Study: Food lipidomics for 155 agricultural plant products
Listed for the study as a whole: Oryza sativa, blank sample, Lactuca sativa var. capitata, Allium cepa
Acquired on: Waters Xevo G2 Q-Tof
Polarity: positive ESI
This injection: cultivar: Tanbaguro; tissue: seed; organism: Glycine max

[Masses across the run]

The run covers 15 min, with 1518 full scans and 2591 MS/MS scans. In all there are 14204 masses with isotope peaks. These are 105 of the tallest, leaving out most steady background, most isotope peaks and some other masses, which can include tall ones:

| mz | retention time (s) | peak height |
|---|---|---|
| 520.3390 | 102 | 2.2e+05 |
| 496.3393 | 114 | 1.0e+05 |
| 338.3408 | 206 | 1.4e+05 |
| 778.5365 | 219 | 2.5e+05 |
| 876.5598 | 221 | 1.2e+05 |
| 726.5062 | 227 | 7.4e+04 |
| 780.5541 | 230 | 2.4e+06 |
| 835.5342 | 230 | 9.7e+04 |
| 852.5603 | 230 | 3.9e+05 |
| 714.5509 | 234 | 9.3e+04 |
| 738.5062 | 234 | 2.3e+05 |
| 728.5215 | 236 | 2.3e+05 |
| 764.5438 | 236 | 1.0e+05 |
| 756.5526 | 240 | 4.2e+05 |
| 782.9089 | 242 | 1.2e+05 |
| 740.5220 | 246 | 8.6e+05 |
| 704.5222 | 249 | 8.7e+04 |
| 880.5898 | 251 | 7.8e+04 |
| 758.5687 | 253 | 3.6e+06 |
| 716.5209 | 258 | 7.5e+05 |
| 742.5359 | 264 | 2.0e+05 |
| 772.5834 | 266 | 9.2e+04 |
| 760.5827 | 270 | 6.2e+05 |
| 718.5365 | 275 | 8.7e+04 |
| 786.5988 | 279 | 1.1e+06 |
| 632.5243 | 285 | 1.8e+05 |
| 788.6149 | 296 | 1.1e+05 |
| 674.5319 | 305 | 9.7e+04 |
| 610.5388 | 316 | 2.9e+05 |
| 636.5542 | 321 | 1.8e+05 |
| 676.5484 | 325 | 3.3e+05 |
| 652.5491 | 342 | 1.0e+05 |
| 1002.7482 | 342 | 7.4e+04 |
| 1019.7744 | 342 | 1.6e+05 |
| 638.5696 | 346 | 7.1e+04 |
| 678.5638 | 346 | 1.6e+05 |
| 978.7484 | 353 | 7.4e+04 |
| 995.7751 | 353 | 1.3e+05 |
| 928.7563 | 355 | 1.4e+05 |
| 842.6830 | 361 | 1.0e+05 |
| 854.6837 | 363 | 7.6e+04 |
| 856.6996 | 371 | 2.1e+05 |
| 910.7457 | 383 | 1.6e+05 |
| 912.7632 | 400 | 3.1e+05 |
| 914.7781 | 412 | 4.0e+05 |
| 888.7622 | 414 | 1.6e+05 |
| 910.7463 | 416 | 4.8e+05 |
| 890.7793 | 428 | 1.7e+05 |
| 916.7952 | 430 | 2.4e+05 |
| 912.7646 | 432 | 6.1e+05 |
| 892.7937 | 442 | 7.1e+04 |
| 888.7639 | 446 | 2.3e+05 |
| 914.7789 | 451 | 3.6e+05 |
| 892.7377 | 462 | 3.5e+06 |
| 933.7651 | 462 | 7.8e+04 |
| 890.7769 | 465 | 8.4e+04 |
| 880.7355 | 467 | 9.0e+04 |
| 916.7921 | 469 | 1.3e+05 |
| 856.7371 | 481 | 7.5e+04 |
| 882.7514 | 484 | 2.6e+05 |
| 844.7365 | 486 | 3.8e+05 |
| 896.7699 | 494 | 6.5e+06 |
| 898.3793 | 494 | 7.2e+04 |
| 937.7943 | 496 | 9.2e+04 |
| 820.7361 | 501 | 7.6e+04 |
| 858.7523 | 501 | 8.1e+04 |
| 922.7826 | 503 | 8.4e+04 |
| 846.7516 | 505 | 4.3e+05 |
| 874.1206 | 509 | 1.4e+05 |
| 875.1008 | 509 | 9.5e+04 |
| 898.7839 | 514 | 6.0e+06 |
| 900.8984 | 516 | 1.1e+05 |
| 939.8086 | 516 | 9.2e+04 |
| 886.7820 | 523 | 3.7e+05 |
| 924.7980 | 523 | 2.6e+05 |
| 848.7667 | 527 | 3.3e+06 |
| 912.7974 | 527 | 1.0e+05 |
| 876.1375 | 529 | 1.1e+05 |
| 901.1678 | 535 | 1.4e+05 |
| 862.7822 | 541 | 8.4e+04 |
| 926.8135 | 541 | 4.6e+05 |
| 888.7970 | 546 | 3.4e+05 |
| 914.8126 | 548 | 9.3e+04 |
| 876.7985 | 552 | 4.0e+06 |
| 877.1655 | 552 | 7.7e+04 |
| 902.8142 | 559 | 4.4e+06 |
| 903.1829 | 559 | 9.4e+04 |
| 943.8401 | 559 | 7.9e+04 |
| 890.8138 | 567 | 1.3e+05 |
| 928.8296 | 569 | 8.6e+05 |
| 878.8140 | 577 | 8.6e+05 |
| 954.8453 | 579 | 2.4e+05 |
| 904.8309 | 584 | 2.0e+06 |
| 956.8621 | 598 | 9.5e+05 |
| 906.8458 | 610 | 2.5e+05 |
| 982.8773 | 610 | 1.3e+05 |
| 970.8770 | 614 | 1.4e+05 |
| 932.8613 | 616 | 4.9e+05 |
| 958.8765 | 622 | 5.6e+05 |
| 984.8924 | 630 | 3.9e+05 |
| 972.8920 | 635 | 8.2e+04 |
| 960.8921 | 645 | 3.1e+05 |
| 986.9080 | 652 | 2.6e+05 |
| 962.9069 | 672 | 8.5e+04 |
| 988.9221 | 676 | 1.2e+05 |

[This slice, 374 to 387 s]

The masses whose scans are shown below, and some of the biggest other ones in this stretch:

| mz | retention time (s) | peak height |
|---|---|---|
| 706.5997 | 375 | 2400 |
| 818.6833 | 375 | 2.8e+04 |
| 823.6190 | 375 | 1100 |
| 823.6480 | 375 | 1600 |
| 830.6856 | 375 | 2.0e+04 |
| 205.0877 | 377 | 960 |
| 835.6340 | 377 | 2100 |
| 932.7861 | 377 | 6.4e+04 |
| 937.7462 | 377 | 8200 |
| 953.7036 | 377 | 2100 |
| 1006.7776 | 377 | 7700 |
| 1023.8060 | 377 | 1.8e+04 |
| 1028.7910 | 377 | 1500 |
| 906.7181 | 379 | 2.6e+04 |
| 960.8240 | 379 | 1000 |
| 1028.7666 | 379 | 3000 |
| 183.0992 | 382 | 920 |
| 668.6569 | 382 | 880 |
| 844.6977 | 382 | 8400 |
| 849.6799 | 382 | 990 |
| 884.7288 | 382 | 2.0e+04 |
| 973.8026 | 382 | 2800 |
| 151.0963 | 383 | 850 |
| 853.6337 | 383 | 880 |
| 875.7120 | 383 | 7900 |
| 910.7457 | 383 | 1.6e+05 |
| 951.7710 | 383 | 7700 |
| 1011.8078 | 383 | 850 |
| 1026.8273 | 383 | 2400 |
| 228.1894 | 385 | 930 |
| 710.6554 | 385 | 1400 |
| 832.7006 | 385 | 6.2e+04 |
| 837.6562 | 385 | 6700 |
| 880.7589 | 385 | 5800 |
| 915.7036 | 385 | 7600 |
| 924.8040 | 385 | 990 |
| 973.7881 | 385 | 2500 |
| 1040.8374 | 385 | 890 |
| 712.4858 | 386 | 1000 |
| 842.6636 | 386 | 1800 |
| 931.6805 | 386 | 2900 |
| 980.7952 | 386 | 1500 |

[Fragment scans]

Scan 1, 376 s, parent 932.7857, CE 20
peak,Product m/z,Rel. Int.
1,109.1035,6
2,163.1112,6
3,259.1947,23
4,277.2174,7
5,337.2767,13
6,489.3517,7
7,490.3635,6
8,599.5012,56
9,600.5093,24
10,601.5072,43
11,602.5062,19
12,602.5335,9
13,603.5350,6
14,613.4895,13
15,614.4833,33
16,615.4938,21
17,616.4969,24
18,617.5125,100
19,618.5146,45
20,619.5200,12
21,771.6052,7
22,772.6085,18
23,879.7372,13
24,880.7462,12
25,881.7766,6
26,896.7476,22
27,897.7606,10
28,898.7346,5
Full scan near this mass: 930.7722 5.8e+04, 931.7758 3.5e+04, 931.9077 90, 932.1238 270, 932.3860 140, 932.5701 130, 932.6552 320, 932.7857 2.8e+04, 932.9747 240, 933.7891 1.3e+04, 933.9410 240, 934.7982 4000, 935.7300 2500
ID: Composition C57H106NO8+; not identified further. Class: Glycerolipids.
Peak assignments: 896.7476 = C57H100O7+•; 880.7462 = C57H100O6+•; 617.5125 = C39H69O5+; 616.4969 = C38H66NO5+; 603.5350 = C39H71O4+; 602.5335 = C35H72NO6+; 600.5093 = C39H68O4+•; 599.5012 = C39H67O4+; 489.3517 = C37H45+; 337.2767 = C24H35N+•; 277.2174 = C18H29O2+; 259.1947 = C17H25NO+•; 163.1112 = C11H15O+

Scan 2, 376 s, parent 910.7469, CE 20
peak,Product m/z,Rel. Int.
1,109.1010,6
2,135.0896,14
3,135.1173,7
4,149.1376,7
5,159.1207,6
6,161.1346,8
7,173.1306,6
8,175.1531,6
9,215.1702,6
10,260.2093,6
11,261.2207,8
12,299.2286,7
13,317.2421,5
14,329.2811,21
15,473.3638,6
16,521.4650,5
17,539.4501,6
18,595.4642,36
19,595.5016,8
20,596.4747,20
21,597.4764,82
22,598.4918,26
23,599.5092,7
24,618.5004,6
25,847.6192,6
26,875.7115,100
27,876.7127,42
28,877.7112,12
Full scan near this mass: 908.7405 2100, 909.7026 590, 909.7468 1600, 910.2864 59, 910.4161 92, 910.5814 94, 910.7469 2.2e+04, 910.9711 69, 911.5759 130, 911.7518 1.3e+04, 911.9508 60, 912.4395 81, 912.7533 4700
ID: Composition C57H100NO7+; not identified further. Class: Glycerolipids.
Peak assignments: 877.7112 = C56H95NO6+•; 875.7115 = C57H95O6+; 598.4918 = C39H66O4+•; 473.3638 = C30H49O4+; 261.2207 = C18H29O+; 135.1173 = C10H15+; 109.1010 = C8H13+

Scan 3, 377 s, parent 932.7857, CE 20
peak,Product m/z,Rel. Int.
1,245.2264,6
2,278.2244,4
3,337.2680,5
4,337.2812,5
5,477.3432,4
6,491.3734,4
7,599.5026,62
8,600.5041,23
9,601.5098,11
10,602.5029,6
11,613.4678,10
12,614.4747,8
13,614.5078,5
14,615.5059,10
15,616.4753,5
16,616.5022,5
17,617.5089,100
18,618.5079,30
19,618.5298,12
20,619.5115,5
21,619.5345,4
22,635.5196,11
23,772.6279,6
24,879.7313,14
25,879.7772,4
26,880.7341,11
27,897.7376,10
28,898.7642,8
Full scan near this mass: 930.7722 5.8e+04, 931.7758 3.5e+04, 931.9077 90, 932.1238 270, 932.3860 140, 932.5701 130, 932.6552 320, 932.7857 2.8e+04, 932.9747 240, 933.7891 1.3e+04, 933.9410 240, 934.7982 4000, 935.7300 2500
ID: Composition C57H106NO8+; not identified further.

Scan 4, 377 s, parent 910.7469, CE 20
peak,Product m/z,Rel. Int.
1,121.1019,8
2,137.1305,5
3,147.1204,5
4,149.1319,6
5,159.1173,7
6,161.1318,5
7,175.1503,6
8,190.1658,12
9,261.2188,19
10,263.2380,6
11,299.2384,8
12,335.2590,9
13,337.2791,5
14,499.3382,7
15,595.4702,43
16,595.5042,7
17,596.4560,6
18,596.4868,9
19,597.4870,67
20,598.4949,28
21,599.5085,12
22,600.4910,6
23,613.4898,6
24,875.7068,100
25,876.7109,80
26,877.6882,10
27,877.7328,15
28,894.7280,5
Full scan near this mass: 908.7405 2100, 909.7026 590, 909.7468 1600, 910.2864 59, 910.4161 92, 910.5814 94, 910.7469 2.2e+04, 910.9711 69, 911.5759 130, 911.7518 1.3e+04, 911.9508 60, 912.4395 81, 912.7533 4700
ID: Composition C57H100NO7+; not identified further. Class: Glycerolipids.
Peak assignments: 876.7109 = C56H94NO6+; 875.7068 = C57H95O6+; 598.4949 = C39H66O4+•; 597.4870 = C39H65O4+; 596.4868 = C35H66NO6+; 596.4560 = C34H62NO7+; 595.4702 = C39H63O4+; 499.3382 = C38H43+; 335.2590 = C21H35O3+; 299.2384 = C21H31O+; 263.2380 = C18H31O+; 161.1318 = C12H17+; 159.1173 = C12H15+; 149.1319 = C11H17+; 121.1019 = C9H13+

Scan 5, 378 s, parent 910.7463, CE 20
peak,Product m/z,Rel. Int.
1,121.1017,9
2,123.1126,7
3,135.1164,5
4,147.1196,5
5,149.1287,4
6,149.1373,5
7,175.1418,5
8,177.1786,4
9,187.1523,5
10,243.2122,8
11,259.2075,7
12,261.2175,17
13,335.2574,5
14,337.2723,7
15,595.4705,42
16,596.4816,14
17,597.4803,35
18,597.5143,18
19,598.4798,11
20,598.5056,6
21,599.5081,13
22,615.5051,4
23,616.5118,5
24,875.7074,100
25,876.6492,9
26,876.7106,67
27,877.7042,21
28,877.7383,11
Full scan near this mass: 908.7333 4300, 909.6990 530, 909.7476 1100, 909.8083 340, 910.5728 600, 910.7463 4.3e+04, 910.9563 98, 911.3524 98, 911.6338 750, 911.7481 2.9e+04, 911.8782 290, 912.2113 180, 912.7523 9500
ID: Composition C57H100NO7+; not identified further. Class: Glycerolipids.
Peak assignments: 876.7106 = C56H94NO6+; 875.7074 = C57H95O6+; 616.5118 = C35H70NO7+; 598.5056 = C35H68NO6+; 597.5143 = C39H67NO3+•; 596.4816 = C39H64O4+•; 595.4705 = C39H63O4+; 337.2723 = C21H37O3+; 335.2574 = C21H35O3+; 243.2122 = C18H27+; 135.1164 = C10H15+; 121.1017 = C9H13+

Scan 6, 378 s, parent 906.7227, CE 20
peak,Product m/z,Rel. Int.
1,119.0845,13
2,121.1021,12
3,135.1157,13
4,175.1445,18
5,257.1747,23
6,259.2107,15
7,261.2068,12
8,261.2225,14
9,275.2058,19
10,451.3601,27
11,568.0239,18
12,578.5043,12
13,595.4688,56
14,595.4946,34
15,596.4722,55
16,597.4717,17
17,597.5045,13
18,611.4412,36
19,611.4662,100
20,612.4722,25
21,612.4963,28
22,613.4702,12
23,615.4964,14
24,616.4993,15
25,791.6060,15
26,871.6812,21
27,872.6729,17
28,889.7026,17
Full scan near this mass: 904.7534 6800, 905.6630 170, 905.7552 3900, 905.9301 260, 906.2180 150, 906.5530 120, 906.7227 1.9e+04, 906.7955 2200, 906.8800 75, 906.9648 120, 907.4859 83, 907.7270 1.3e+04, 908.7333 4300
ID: Precursor loses NH3 to 889.7026. By mass alone: 121.1021 C9H13+.

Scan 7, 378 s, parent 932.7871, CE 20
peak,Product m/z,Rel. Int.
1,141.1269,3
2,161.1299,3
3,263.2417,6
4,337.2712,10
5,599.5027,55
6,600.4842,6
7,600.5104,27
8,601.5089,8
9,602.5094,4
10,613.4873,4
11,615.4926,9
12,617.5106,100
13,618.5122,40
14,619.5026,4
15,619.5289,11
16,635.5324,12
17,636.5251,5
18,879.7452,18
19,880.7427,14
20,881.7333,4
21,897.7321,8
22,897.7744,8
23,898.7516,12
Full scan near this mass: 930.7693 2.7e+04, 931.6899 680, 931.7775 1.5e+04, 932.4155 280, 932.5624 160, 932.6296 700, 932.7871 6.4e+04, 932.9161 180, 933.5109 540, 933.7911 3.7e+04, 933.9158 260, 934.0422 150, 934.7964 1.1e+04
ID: Composition C57H106NO8+; not identified further. Class: Glycerolipids.
Peak assignments: 898.7516 = C56H100NO7+; 880.7427 = C56H98NO6+; 879.7452 = C57H99O6+; 619.5289 = C39H71O5+; 617.5106 = C39H69O5+; 600.5104 = C39H68O4+•; 600.4842 = C34H66NO7+; 599.5027 = C39H67O4+

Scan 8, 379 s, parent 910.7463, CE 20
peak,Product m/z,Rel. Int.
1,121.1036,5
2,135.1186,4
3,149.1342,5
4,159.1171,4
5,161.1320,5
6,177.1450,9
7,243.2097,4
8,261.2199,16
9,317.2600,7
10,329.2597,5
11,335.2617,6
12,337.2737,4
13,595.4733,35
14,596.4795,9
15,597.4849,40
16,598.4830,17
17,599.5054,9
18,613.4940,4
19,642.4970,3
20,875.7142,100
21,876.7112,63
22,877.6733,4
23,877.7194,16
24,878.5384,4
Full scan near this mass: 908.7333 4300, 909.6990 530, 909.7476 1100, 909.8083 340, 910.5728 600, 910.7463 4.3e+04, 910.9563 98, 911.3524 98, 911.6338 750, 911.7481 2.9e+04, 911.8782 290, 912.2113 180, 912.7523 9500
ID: Composition C57H100NO7+; not identified further.
Peak assignments: 876.7112 = C56H94NO6+; 875.7142 = C57H95O6+; 599.5054 = C39H67O4+; 598.4830 = C38H64NO4+; 597.4849 = C39H65O4+; 595.4733 = C39H63O4+; 337.2737 = C21H37O3+; 261.2199 = C18H29O+; 243.2097 = C18H27+; 161.1320 = C12H17+

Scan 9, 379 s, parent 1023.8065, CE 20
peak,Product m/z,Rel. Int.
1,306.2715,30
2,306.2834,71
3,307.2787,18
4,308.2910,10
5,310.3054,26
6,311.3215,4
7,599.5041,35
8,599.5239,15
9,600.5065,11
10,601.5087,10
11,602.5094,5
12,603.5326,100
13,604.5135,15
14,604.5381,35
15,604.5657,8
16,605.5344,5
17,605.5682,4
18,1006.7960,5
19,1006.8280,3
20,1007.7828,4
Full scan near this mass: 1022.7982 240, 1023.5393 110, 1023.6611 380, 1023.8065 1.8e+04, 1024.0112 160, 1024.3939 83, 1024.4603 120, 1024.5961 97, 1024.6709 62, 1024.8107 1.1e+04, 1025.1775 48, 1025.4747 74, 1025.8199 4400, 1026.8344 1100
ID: Ion formula probably C59H112N2O9P+.
Structure candidates for C59H108NO9P [M+NH4]+, most likely first: CCCCCC=CCC=CCCCCCCCC(=O)NCCOP(=O)(O)OCC(COC(=O)CCCCCCCC=CCC=CCCCCC)OC(=O)CCCCCCCCCCCCCCCCC 0.08; CCCCCC=CCC=CCCCCCCCC(=O)NCCOP(=O)(O)OCC(COC(=O)CCCCCCCCCCCCCCCCC)OC(=O)CCCCCCCC=CCC=CCCCCC 0.07; none of these 0.85
Peak assignments: 605.5682 = C43H73O+; 604.5657 = C39H74NO3+

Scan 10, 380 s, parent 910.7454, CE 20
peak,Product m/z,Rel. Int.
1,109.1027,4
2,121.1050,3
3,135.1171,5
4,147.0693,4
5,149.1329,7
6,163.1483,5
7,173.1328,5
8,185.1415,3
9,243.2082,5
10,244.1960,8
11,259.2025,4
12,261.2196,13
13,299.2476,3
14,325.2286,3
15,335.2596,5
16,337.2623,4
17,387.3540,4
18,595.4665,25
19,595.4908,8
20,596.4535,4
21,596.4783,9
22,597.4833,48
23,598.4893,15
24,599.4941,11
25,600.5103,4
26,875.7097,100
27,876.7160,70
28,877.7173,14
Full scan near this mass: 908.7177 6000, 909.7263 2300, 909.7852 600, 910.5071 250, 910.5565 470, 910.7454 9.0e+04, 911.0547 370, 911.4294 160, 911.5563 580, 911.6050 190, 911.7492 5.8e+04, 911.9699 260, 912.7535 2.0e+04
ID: Ion formula probably C57H100NO7+.
Peak assignments: 876.7160 = C57H96O6+•; 875.7097 = C57H95O6+; 599.4941 = C38H65NO4+•; 596.4535 = C34H62NO7+; 595.4908 = C36H67O6+; 335.2596 = C21H35O3+; 261.2196 = C18H29O+; 173.1328 = C13H17+; 163.1483 = C12H19+; 149.1329 = C11H17+; 135.1171 = C10H15+

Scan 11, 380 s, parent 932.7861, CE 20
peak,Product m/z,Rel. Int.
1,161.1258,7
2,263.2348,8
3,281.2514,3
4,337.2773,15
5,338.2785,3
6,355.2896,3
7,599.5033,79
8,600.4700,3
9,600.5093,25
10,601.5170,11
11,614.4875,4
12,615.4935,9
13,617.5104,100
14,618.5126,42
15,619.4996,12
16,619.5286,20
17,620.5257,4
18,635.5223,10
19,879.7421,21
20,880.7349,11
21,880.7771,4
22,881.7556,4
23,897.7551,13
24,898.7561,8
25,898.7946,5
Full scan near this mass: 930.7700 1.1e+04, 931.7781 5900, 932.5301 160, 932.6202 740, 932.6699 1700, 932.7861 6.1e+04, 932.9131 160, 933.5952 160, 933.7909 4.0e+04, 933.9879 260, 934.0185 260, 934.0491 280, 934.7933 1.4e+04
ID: Composition C57H106NO8+; not identified further. Class: Glycerolipids.
Peak assignments: 897.7551 = C57H101O7+; 880.7349 = C56H98NO6+; 879.7421 = C57H99O6+; 635.5223 = C39H71O6+; 619.5286 = C39H71O5+; 617.5104 = C39H69O5+; 601.5170 = C39H69O4+; 599.5033 = C39H67O4+; 337.2773 = C24H35N+•

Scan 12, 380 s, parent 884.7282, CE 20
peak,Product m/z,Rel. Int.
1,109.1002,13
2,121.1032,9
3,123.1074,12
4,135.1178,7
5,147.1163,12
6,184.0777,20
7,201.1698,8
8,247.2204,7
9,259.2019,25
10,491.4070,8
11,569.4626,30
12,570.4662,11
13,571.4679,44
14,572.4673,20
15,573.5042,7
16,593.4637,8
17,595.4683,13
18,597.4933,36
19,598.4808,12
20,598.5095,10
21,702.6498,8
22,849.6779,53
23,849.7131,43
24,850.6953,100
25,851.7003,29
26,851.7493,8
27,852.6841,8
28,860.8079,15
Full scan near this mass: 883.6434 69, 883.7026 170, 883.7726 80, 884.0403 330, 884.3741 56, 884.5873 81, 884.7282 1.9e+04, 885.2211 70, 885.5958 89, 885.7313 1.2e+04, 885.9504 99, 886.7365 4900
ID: Ion formula probably C55H98NO7+. This scan alone may not settle the call.
Peak assignments: 850.6953 = C54H92NO6+; 598.4808 = C38H64NO4+; 595.4683 = C39H63O4+; 572.4673 = C36H62NO4+; 491.4070 = C31H55O4+; 147.1163 = C11H15+; 135.1178 = C10H15+; 109.1002 = C8H13+

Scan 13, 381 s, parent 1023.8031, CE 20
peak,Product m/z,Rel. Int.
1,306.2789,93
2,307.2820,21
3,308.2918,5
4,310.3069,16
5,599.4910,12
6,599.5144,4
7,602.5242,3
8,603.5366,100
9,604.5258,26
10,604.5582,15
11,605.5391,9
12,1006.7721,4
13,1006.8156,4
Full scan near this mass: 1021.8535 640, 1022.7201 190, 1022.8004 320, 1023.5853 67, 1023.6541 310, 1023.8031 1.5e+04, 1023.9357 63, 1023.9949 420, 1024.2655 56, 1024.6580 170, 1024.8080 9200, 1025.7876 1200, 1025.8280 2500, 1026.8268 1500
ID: Ion formula probably C59H112N2O9P+. This scan alone may not settle the call.
Peak assignments: 306.2789 = C20H36NO+

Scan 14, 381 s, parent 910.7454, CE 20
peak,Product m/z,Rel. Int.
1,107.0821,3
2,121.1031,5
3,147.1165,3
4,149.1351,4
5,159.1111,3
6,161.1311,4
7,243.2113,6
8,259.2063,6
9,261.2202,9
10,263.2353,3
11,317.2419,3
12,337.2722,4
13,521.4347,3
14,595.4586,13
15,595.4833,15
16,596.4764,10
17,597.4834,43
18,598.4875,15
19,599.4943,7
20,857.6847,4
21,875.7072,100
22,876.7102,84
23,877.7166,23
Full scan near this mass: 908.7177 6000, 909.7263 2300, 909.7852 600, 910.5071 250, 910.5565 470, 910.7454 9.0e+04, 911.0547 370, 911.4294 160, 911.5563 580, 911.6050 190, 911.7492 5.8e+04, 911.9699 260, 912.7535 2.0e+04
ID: Composition C57H100NO7+; not identified further. Class: Glycerolipids.
Peak assignments: 876.7102 = C56H94NO6+; 875.7072 = C57H95O6+; 595.4833 = C35H65NO6+•; 595.4586 = C35H63O7+; 337.2722 = C21H37O3+; 261.2202 = C18H29O+; 259.2063 = C18H27O+; 243.2113 = C18H27+

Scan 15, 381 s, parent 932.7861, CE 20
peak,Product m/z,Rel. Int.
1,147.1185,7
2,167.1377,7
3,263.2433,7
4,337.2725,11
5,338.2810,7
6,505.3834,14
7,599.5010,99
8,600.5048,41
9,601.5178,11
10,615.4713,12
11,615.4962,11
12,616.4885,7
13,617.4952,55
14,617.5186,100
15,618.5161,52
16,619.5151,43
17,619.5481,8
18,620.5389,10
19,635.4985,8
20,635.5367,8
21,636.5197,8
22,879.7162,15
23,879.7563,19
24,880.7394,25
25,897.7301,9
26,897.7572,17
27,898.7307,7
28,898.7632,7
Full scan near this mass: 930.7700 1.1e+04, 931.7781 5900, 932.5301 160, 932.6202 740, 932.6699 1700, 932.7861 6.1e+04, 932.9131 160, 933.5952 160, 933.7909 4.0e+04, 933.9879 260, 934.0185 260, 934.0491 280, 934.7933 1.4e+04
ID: Ion formula probably C57H106NO8+.
Peak assignments: 897.7572 = C57H101O7+; 880.7394 = C56H98NO6+; 879.7563 = C53H101NO8+•; 636.5197 = C38H70NO6+; 620.5389 = C39H72O5+•; 619.5481 = C36H75O7+; 619.5151 = C35H71O8+; 617.4952 = C35H69O8+; 615.4962 = C39H67O5+; 601.5178 = C39H69O4+; 599.5010 = C39H67O4+; 505.3834 = C38H49+; 337.2725 = C21H37O3+

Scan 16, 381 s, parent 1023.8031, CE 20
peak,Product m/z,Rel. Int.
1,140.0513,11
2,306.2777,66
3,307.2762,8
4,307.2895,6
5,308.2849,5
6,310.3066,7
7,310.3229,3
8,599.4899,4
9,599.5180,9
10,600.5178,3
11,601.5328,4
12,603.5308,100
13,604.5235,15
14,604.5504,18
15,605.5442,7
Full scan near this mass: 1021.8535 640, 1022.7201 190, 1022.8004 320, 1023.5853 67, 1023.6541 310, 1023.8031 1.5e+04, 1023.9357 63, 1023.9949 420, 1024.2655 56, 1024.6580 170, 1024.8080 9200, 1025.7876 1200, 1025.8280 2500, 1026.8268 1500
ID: Ion formula probably C59H112N2O9P+. This scan alone may not settle the call.
Peak assignments: 604.5504 = C35H74NO6+; 603.5308 = C34H71N2O6+; 306.2777 = C20H36NO+

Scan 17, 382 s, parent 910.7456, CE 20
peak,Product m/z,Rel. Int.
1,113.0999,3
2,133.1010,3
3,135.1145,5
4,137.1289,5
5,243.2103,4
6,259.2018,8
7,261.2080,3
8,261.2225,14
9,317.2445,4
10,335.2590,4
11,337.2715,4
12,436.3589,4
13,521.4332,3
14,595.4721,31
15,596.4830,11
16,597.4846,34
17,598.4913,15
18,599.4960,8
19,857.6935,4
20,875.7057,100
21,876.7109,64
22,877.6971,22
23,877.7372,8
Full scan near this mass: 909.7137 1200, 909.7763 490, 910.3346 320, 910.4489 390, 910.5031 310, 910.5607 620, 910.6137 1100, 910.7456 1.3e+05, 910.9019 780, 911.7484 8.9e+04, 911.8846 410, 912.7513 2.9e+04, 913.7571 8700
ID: Composition C57H100NO7+; not identified further. Class: Glycerolipids.
Peak assignments: 876.7109 = C56H94NO6+; 597.4846 = C39H65O4+; 596.4830 = C39H64O4+•; 595.4721 = C39H63O4+; 261.2225 = C18H29O+; 243.2103 = C18H27+

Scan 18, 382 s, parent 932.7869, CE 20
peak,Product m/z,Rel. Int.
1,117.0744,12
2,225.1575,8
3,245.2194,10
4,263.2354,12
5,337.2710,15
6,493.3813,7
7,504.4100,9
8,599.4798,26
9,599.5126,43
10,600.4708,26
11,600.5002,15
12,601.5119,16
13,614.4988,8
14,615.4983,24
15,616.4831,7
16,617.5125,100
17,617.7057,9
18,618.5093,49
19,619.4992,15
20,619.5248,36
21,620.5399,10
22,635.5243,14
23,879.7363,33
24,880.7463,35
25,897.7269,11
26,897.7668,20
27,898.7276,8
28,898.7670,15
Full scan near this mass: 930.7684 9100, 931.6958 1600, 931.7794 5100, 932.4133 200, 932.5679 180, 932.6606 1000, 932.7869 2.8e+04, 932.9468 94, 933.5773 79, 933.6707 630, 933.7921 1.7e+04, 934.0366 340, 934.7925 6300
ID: Ion formula probably C57H106NO8+. This scan alone may not settle the call.
Peak assignments: 898.7670 = C57H102O7+•; 880.7463 = C57H100O6+•; 635.5243 = C39H71O6+; 618.5093 = C38H68NO5+; 617.5125 = C39H69O5+; 615.4983 = C39H67O5+; 614.4988 = C35H68NO7+; 600.5002 = C38H66NO4+; 493.3813 = C37H49+; 263.2354 = C18H31O+

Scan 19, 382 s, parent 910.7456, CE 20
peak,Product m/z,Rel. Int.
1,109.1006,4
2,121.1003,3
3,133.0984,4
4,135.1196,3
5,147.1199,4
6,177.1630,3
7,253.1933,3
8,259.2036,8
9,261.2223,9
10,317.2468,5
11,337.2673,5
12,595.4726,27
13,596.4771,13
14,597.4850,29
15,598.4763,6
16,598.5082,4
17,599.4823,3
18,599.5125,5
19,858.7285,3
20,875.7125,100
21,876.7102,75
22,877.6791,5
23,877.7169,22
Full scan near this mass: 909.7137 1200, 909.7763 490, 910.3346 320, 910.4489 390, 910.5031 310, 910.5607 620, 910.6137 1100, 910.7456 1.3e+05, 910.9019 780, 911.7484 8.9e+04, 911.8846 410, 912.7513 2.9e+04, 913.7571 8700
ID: Composition C57H100NO7+; not identified further. Class: Glycerolipids.
Peak assignments: 876.7102 = C56H94NO6+; 875.7125 = C57H95O6+; 597.4850 = C39H65O4+; 595.4726 = C39H63O4+; 317.2468 = C21H33O2+; 261.2223 = C18H29O+

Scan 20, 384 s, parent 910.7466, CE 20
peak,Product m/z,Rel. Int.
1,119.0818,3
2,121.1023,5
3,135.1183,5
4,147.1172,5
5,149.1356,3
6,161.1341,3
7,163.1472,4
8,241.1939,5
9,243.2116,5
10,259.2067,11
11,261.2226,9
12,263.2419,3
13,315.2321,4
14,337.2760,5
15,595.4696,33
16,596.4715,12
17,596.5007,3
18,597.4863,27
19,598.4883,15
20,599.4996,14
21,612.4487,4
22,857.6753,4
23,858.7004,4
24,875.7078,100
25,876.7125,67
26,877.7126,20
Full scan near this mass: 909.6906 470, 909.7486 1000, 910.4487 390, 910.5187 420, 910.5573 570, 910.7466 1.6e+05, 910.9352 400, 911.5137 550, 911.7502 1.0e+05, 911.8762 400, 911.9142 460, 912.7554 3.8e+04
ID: Composition C57H100NO7+; not identified further. Class: Glycerolipids.
Peak assignments: 876.7125 = C56H94NO6+; 875.7078 = C57H95O6+; 599.4996 = C39H67O4+; 597.4863 = C39H65O4+; 595.4696 = C39H63O4+; 315.2321 = C21H31O2+; 261.2226 = C18H29O+; 259.2067 = C18H27O+; 243.2116 = C18H27+; 241.1939 = C18H25+; 163.1472 = C12H19+; 147.1172 = C11H15+

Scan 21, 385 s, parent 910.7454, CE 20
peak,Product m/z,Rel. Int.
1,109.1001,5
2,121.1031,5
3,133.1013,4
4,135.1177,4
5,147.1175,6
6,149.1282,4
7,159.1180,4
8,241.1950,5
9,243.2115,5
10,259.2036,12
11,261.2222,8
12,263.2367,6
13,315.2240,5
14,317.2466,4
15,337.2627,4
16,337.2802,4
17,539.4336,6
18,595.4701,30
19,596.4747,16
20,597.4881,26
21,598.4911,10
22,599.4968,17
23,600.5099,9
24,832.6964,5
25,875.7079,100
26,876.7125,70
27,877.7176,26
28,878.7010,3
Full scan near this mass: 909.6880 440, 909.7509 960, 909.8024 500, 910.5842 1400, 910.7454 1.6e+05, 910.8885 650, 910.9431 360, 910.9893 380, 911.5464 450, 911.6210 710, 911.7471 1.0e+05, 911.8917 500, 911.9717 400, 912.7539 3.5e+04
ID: Composition C57H100NO7+; not identified further. Class: Glycerolipids.
Peak assignments: 876.7125 = C56H94NO6+; 875.7079 = C57H95O6+; 597.4881 = C39H65O4+; 595.4701 = C39H63O4+; 263.2367 = C18H31O+; 261.2222 = C18H29O+; 243.2115 = C18H27+; 241.1950 = C18H25+; 147.1175 = C11H15+; 135.1177 = C10H15+

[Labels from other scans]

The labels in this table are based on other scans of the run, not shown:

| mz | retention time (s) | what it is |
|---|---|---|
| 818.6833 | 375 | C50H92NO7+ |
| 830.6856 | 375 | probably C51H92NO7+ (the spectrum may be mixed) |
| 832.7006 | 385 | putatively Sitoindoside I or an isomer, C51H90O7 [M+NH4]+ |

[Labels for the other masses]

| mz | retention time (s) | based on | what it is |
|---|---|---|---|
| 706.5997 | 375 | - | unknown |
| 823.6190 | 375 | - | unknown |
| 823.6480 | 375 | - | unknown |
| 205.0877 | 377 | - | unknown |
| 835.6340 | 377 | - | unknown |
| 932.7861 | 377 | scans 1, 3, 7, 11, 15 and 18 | C57H106NO8+ |
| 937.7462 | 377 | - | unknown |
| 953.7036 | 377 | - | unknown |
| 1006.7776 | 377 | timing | probably [M+H]+ of the molecule that gives 1023.8060 (tentatively C59H108NO9P) |
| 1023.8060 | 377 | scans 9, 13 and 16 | tentatively C59H112N2O9P+, which with 1006.7776 and 1028.7666 fits [M+NH4]+ of C59H108NO9P |
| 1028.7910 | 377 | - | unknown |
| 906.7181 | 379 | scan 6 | unknown |
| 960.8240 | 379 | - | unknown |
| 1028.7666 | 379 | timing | probably [M+Na]+ of the molecule that gives 1023.8060 (tentatively C59H108NO9P) |
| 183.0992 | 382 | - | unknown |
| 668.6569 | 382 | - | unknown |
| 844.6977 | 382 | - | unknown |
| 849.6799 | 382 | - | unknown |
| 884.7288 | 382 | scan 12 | tentatively C55H98NO7+ |
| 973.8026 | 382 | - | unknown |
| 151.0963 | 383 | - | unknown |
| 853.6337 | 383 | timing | probably [M+K]+ of the molecule that gives 832.7006 (putatively Sitoindoside I or an isomer) |
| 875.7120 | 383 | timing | probably [M+H-H2O]+ of the molecule that gives 910.7457 (C57H96O7) |
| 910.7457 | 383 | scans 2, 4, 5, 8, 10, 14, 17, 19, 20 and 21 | C57H100NO7+, which with 915.7036, 931.6805 and 875.7120 fits [M+NH4]+ of C57H96O7 |
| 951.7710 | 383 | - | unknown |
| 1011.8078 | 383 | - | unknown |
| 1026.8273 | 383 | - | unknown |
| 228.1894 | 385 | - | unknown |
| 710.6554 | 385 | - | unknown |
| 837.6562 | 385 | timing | probably [M+Na]+ of the molecule that gives 832.7006 (putatively Sitoindoside I or an isomer) |
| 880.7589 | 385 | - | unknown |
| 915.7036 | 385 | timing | probably [M+Na]+ of the molecule that gives 910.7457 (C57H96O7) |
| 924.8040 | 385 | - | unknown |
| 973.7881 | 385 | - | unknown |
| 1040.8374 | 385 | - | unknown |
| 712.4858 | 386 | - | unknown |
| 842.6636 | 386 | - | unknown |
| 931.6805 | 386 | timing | probably [M+K]+ of the molecule that gives 910.7457 (C57H96O7) |
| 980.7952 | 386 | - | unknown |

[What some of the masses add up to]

- At 377 s, 3 masses probably come from one molecule, C59H108NO9P: 1023.8060 [M+NH4]+, 1006.7776 [M+H]+ and 1028.7666 [M+Na]+.
- At 383 s, 4 masses probably come from one molecule, C57H96O7: 910.7457 [M+NH4]+, 915.7036 [M+Na]+, 931.6805 [M+K]+ and 875.7120 [M+H-H2O]+.
- At 385 s, 3 masses probably come from one molecule, putatively Sitoindoside I or an isomer (C51H90O7): 832.7006 [M+NH4]+, 837.6562 [M+Na]+ and 853.6337 [M+K]+.